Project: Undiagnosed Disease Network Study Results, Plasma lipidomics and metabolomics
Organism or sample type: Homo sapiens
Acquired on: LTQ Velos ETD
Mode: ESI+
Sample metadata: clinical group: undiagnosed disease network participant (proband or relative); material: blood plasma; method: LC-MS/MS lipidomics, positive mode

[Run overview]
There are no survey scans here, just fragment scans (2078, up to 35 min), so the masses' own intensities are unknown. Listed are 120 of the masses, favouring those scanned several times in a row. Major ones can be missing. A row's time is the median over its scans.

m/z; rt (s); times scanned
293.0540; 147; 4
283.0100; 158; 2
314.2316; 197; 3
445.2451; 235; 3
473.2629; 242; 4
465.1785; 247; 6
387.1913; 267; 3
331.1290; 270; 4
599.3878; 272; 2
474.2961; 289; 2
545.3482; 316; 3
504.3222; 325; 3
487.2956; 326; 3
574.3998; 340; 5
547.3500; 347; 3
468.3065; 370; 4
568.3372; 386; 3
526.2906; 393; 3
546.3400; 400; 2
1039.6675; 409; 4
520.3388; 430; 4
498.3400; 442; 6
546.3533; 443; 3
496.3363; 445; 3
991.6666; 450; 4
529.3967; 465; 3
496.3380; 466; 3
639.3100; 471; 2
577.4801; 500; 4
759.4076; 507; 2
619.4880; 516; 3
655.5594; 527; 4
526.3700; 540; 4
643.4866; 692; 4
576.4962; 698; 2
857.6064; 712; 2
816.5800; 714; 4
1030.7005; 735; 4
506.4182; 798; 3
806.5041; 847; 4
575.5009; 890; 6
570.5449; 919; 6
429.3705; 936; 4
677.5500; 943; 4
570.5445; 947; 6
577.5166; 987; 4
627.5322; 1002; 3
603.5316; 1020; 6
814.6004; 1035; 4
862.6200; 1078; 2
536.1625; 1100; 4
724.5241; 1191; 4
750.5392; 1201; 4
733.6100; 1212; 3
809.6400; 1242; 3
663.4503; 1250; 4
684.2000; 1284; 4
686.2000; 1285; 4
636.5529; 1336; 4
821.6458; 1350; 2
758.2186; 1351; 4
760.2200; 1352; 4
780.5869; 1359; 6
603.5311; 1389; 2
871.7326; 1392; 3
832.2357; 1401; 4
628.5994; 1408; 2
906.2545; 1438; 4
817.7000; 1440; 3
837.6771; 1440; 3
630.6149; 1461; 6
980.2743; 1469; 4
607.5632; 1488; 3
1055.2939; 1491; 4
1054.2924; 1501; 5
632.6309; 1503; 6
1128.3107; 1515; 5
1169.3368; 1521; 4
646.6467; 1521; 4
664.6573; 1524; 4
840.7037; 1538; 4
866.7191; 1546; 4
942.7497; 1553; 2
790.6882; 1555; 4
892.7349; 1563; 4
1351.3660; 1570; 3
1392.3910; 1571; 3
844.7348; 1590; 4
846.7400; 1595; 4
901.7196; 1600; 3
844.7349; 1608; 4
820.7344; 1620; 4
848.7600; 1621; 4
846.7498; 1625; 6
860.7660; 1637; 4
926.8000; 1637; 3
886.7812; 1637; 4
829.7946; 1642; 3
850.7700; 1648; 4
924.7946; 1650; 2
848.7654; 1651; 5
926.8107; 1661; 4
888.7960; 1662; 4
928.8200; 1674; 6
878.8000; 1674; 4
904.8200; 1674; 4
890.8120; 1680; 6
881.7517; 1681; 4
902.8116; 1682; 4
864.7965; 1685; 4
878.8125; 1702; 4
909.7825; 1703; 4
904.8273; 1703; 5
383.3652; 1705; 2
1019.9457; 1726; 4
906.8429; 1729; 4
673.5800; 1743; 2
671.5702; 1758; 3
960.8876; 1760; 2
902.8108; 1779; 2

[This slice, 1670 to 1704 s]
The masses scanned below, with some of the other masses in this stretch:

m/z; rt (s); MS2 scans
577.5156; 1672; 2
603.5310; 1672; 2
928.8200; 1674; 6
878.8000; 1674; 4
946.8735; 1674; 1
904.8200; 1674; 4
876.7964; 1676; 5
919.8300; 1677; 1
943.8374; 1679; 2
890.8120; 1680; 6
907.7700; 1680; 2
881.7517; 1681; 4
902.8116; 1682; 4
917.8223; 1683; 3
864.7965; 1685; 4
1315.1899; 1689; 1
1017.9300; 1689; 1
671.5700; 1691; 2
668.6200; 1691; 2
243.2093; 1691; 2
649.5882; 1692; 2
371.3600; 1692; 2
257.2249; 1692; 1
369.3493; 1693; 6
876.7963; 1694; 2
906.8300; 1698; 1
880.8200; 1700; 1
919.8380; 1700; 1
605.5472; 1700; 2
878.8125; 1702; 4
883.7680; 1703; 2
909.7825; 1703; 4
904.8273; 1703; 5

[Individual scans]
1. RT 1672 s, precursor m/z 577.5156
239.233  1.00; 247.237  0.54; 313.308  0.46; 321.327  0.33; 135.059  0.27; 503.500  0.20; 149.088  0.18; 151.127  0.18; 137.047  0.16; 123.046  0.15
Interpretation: Ion formula C37H69O4+; adduct and structure open. This scan alone may not settle the call.

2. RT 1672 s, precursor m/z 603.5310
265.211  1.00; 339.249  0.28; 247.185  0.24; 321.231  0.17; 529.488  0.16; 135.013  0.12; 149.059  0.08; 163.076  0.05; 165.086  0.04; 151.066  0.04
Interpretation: Ion formula C39H71O4+; adduct and structure open. This scan alone may not settle the call. Some main peaks are unassigned, so the spectrum may be mixed.

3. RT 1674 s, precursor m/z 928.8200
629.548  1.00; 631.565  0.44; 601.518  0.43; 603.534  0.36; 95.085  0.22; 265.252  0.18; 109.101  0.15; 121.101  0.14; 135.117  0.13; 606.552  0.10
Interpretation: Tentative composition C59H108NO6+.

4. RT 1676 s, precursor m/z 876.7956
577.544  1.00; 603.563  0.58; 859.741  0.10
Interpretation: Tentative composition C55H106NO6+. Confidence 0.84.

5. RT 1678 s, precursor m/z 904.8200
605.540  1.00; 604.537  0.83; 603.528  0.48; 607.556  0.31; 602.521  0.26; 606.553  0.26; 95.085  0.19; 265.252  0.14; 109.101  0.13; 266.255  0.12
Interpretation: Ion formula C57H108NO6+; adduct and structure open. What was isolated is the M+2 isotope of that ion.

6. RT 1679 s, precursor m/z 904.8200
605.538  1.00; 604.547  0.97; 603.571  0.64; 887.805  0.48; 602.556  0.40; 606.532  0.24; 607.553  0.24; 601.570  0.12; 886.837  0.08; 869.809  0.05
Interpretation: Tentative composition C57H108NO6+. Confidence 0.88. Likely class: Glycerolipids. What was isolated is the M+2 isotope of that ion.

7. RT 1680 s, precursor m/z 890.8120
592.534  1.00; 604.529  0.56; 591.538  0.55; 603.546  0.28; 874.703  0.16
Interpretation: Ion formula C56H108NO6+; adduct and structure open.

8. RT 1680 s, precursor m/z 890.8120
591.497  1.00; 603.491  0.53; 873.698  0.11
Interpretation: Tentative composition C56H108NO6+.
Fragment ions: m/z 591.497 C37H67O5+

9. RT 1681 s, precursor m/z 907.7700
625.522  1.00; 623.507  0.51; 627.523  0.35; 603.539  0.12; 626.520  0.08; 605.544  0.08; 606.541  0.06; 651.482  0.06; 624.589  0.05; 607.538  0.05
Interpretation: Ion formula C59H103O6+; adduct and structure open.

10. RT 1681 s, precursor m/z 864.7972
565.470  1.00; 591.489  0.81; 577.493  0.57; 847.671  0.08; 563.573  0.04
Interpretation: Ion formula C54H106NO6+; adduct and structure open. This scan alone may not settle the call. Some main peaks are unassigned, so the spectrum may be mixed.

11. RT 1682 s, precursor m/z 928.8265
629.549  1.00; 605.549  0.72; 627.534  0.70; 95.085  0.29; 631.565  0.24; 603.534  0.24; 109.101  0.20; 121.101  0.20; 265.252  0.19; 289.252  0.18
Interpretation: Lipid: TG 56:4 (C59H106O6, [M+NH4]+). Only the total of carbons and double bonds is known.
Fragment ions: m/z 95.085 C7H11+; m/z 109.101 C8H13+; m/z 121.101 C9H13+; m/z 265.252 C18H33O+; m/z 289.252 C20H33O+; m/z 603.534 C39H71O4+; m/z 605.549 C39H73O4+; m/z 627.534 C41H71O4+; m/z 629.549 C41H73O4+; m/z 631.565 C41H75O4+

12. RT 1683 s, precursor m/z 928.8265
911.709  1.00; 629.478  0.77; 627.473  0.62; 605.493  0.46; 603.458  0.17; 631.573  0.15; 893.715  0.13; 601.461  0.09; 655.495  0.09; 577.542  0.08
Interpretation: Tentative composition C59H110NO6+. Some main peaks are unassigned, so the spectrum may be mixed.

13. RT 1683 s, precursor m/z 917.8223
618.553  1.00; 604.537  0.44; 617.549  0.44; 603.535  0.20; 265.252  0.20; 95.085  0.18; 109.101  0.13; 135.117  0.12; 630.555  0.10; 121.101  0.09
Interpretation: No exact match. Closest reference: TG 53:3 ([M+NH4]+ 888.8015), shifted by +29.0265 (+CH3N). 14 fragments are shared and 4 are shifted. Likely C57H105NO6, observed as [M+NH4]+. The scaffold is a hypothesis.
Fragment ions: m/z 95.085 C7H11+; m/z 109.101 C8H13+; m/z 121.101 C9H13+; m/z 135.117 C10H15+; m/z 265.252 C18H33O+; m/z 603.535 C39H71O4+; m/z 617.549 C40H73O4+

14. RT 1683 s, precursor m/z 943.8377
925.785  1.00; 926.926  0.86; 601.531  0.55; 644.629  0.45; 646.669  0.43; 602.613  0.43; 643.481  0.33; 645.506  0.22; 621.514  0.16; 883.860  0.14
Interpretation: Tentative composition C59H111N2O6+. This ion alone may not settle the call.

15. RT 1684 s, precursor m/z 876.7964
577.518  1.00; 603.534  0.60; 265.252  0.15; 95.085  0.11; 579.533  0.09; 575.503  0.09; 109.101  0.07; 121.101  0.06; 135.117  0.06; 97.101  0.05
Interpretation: Lipid: TG 52:2 (C55H102O6, [M+NH4]+).
Fragment ions: m/z 95.085 C7H11+; m/z 97.101 C7H13+; m/z 109.101 C8H13+; m/z 121.101 C9H13+; m/z 135.117 C10H15+; m/z 265.252 C18H33O+; m/z 575.503 C37H67O4+; m/z 577.518 C37H69O4+; m/z 579.533 C37H71O4+; m/z 603.534 C39H71O4+

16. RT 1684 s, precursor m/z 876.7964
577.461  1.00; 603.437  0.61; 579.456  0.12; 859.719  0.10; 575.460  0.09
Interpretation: Tentative composition C55H106NO6+. Some main peaks are unassigned, so the spectrum may be mixed.

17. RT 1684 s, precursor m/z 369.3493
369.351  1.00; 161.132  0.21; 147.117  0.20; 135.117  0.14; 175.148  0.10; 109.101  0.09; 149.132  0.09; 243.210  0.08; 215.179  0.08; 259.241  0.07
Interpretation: Ion formula C27H45+; adduct and structure open. Confidence 1.00. Likely class: Steroids and steroid derivatives.
Fragment ions: m/z 109.101 C8H13+; m/z 135.117 C10H15+; m/z 147.117 C11H15+; m/z 149.132 C11H17+; m/z 161.132 C12H17+; m/z 175.148 C13H19+; m/z 215.179 C16H23+; m/z 243.210 C18H27+; m/z 259.241 C19H31+; m/z 369.351 C27H45+ (precursor)

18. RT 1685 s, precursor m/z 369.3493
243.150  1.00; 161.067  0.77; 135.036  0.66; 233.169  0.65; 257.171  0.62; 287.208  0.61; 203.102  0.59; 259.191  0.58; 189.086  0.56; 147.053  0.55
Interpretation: Ion formula C27H45+; adduct and structure open. This scan alone may not settle the call. Some main peaks are unassigned, so the spectrum may be mixed.

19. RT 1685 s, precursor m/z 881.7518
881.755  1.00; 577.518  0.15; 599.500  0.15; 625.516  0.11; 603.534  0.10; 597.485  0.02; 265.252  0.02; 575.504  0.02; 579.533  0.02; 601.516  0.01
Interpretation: Likely formula C55H102O6 ([M+Na]+, ion C55H102NaO6+). Confidence 0.85.
Fragment ions: m/z 265.252 C18H33O+; m/z 575.504 C37H67O4+; m/z 577.518 C37H69O4+; m/z 597.485 C37H66NaO4+; m/z 603.534 C39H71O4+; m/z 625.516 C39H70NaO4+; m/z 881.755 C55H102NaO6+ (precursor)

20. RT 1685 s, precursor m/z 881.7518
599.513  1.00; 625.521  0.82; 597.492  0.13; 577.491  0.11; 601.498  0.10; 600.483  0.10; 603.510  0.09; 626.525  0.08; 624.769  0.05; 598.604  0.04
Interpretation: Ion formula C55H102NaO6+; adduct and structure open. This scan alone may not settle the call.

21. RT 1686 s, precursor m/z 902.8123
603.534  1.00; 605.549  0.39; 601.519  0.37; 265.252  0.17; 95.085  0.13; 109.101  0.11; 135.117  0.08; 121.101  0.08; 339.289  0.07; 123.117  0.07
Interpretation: triacylglycerol; TG 54:3; C57H104O6; [M+NH4]+. Only the total of carbons and double bonds is known.
Fragment ions: m/z 95.085 C7H11+; m/z 109.101 C8H13+; m/z 121.101 C9H13+; m/z 123.117 C9H15+; m/z 135.117 C10H15+; m/z 265.252 C18H33O+; m/z 339.289 C21H39O3+; m/z 601.519 C39H69O4+; m/z 603.534 C39H71O4+; m/z 605.549 C39H73O4+

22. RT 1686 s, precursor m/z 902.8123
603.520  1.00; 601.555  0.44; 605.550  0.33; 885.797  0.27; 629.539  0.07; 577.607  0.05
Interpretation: Ion formula C57H108NO6+; adduct and structure open. Confidence 1.00. Likely class: Glycerolipids.
Fragment ions: m/z 601.555 C40H73O3+; m/z 603.520 C38H69NO4+•; m/z 605.550 C39H73O4+

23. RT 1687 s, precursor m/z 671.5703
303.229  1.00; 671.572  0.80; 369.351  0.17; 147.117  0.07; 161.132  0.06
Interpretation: Tentatively the lipid CE 18:2 (C45H76O2, [M+Na]+). Confidence 0.58.
Fragment ions: m/z 147.117 C11H15+; m/z 161.132 C12H17+; m/z 303.229 C18H32NaO2+; m/z 369.351 C27H45+; m/z 671.572 C45H76NaO2+ (precursor)

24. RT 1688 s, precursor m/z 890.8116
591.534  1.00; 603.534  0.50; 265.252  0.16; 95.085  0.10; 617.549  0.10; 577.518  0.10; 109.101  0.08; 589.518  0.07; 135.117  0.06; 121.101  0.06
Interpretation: [M+NH4]+ of TG 53:2, C56H104O6 (rule-based lipid annotation). Only the total of carbons and double bonds is known.
Fragment ions: m/z 95.085 C7H11+; m/z 109.101 C8H13+; m/z 121.101 C9H13+; m/z 135.117 C10H15+; m/z 265.252 C18H33O+; m/z 577.518 C37H69O4+; m/z 589.518 C38H69O4+; m/z 591.534 C38H71O4+; m/z 603.534 C39H71O4+; m/z 617.549 C40H73O4+

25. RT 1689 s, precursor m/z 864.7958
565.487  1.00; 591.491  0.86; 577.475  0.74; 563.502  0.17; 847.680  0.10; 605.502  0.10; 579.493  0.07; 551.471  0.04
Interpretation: Ion formula C54H106NO6+; adduct and structure open. This scan alone may not settle the call. Some main peaks are unassigned, so the spectrum may be mixed.

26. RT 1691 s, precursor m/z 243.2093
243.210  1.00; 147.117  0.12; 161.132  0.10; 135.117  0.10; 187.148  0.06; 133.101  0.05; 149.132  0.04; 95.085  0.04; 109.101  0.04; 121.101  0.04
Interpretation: Ion formula C18H27+; adduct and structure open. Confidence 1.00.
Fragment ions: m/z 95.085 C7H11+; m/z 109.101 C8H13+; m/z 121.101 C9H13+; m/z 133.101 C10H13+; m/z 135.117 C10H15+; m/z 147.117 C11H15+ (loss of C7H12); m/z 149.132 C11H17+ (loss of C7H10); m/z 161.132 C12H17+ (loss of C6H10); m/z 187.148 C14H19+ (loss of C4H8); m/z 243.210 C18H27+ (precursor)

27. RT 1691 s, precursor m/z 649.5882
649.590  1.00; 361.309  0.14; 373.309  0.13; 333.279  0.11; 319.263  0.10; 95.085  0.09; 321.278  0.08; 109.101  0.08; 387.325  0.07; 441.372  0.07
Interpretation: Comes out with scan 23, and the two masses fit one molecule, C45H76O2, as [M+Na]+ there and [M+H]+ here. Tentatively the lipid CE 18:2 (C45H76O2, [M+H]+). Confidence 0.51.
Fragment ions: m/z 95.085 C7H11+; m/z 109.101 C8H13+; m/z 319.263 C21H35O2+; m/z 321.278 C21H37O2+; m/z 333.279 C22H37O2+; m/z 361.309 C24H41O2+; m/z 373.309 C25H41O2+; m/z 387.325 C26H43O2+; m/z 441.372 C30H49O2+; m/z 649.590 C45H77O2+ (precursor)

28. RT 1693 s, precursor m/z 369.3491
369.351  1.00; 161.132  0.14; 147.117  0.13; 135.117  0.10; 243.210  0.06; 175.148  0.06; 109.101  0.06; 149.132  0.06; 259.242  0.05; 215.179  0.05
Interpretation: Ion formula C27H45+; adduct and structure open. Confidence 1.00. Likely class: Steroids and steroid derivatives.
Fragment ions: m/z 109.101 C8H13+; m/z 135.117 C10H15+; m/z 147.117 C11H15+; m/z 149.132 C11H17+; m/z 161.132 C12H17+; m/z 175.148 C13H19+; m/z 215.179 C16H23+; m/z 243.210 C18H27+; m/z 259.242 C19H31+; m/z 369.351 C27H45+ (precursor)

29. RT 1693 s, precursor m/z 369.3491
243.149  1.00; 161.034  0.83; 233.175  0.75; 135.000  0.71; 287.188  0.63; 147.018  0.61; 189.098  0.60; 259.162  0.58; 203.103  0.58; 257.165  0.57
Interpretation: Ion formula C27H45+; adduct and structure open. This scan alone may not settle the call. Some main peaks are unassigned, so the spectrum may be mixed.

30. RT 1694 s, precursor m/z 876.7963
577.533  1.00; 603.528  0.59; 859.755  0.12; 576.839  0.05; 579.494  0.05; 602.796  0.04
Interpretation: Tentative composition C55H106NO6+. This scan alone may not settle the call.

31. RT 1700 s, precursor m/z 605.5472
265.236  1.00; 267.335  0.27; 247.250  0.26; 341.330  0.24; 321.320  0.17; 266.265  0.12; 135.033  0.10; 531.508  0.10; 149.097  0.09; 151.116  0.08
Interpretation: Ion formula C39H73O4+; adduct and structure open. This scan alone may not settle the call. Some main peaks are unassigned, so the spectrum may be mixed.

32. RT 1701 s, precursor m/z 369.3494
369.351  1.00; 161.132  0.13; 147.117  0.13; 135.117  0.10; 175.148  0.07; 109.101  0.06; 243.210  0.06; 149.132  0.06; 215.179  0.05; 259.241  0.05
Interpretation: Ion formula C27H45+; adduct and structure open. Confidence 1.00.
Fragment ions: m/z 109.101 C8H13+; m/z 135.117 C10H15+; m/z 147.117 C11H15+; m/z 149.132 C11H17+; m/z 161.132 C12H17+; m/z 175.148 C13H19+; m/z 215.179 C16H23+; m/z 243.210 C18H27+; m/z 259.241 C19H31+; m/z 369.351 C27H45+ (precursor)

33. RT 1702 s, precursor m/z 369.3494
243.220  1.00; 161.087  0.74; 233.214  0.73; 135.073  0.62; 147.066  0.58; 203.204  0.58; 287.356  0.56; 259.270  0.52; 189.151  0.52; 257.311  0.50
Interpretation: Ion formula C27H45+; adduct and structure open. This scan alone may not settle the call. Some main peaks are unassigned, so the spectrum may be mixed.

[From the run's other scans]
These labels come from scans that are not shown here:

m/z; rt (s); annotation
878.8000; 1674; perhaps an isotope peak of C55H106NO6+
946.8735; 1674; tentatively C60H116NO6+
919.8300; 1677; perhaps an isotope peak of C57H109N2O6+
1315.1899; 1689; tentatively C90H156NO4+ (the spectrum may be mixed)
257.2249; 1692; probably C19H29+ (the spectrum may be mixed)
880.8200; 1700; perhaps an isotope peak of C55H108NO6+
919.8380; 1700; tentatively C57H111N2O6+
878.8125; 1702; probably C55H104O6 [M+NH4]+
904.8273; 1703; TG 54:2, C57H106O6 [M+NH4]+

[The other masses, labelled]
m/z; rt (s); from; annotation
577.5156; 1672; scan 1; probably C37H69O4+
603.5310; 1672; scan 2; probably C39H71O4+ (the spectrum may be mixed)
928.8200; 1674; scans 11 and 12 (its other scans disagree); TG 56:4, C59H106O6 [M+NH4]+
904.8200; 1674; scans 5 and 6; perhaps an isotope peak of C57H108NO6+
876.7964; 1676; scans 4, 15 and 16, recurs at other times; TG 52:2, C55H102O6 [M+NH4]+ (perhaps background, or a peak's tail)
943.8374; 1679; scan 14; tentatively C59H111N2O6+
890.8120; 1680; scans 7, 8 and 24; TG 53:2, C56H104O6 [M+NH4]+
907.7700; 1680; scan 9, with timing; probably C59H103O6+, though it may just be [M+Na]+ of the molecule that gives 902.8116 (TG 54:3)
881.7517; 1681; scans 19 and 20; probably C55H102O6 [M+Na]+
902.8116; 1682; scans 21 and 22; TG 54:3, C57H104O6 [M+NH4]+
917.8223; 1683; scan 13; probably C57H105NO6 [M+NH4]+
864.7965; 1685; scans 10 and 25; probably C54H106NO6+ (the spectrum may be mixed)
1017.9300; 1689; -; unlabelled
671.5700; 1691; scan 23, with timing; probably [M+Na]+ of the molecule that gives 649.5882 (tentatively CE 18:2)
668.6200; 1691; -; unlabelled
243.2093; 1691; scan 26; C18H27+
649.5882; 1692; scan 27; tentatively CE 18:2, C45H76O2 [M+H]+
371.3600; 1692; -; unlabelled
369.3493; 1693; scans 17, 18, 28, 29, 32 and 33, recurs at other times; C27H45+ (perhaps background, or a peak's tail)
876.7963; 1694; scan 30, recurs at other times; tentatively C55H106NO6+ (perhaps background, or a peak's tail)
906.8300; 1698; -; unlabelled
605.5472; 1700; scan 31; probably C39H73O4+ (the spectrum may be mixed)
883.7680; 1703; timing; probably [M+Na]+ of the molecule that gives 878.8125 (C55H104O6)
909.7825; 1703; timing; probably [M+Na]+ of the molecule that gives 904.8273 (TG 54:2)

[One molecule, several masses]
- At 1692 s, 2 masses probably come from one molecule, tentatively CE 18:2 (C45H76O2): 649.5882 [M+H]+ and 671.5700 [M+Na]+.
- At 1702 s, 2 masses probably come from one molecule, C55H104O6: 878.8125 [M+NH4]+ and 883.7680 [M+Na]+.
- At 1703 s, 2 masses probably come from one molecule, TG 54:2 (C57H106O6): 904.8273 [M+NH4]+ and 909.7825 [M+Na]+.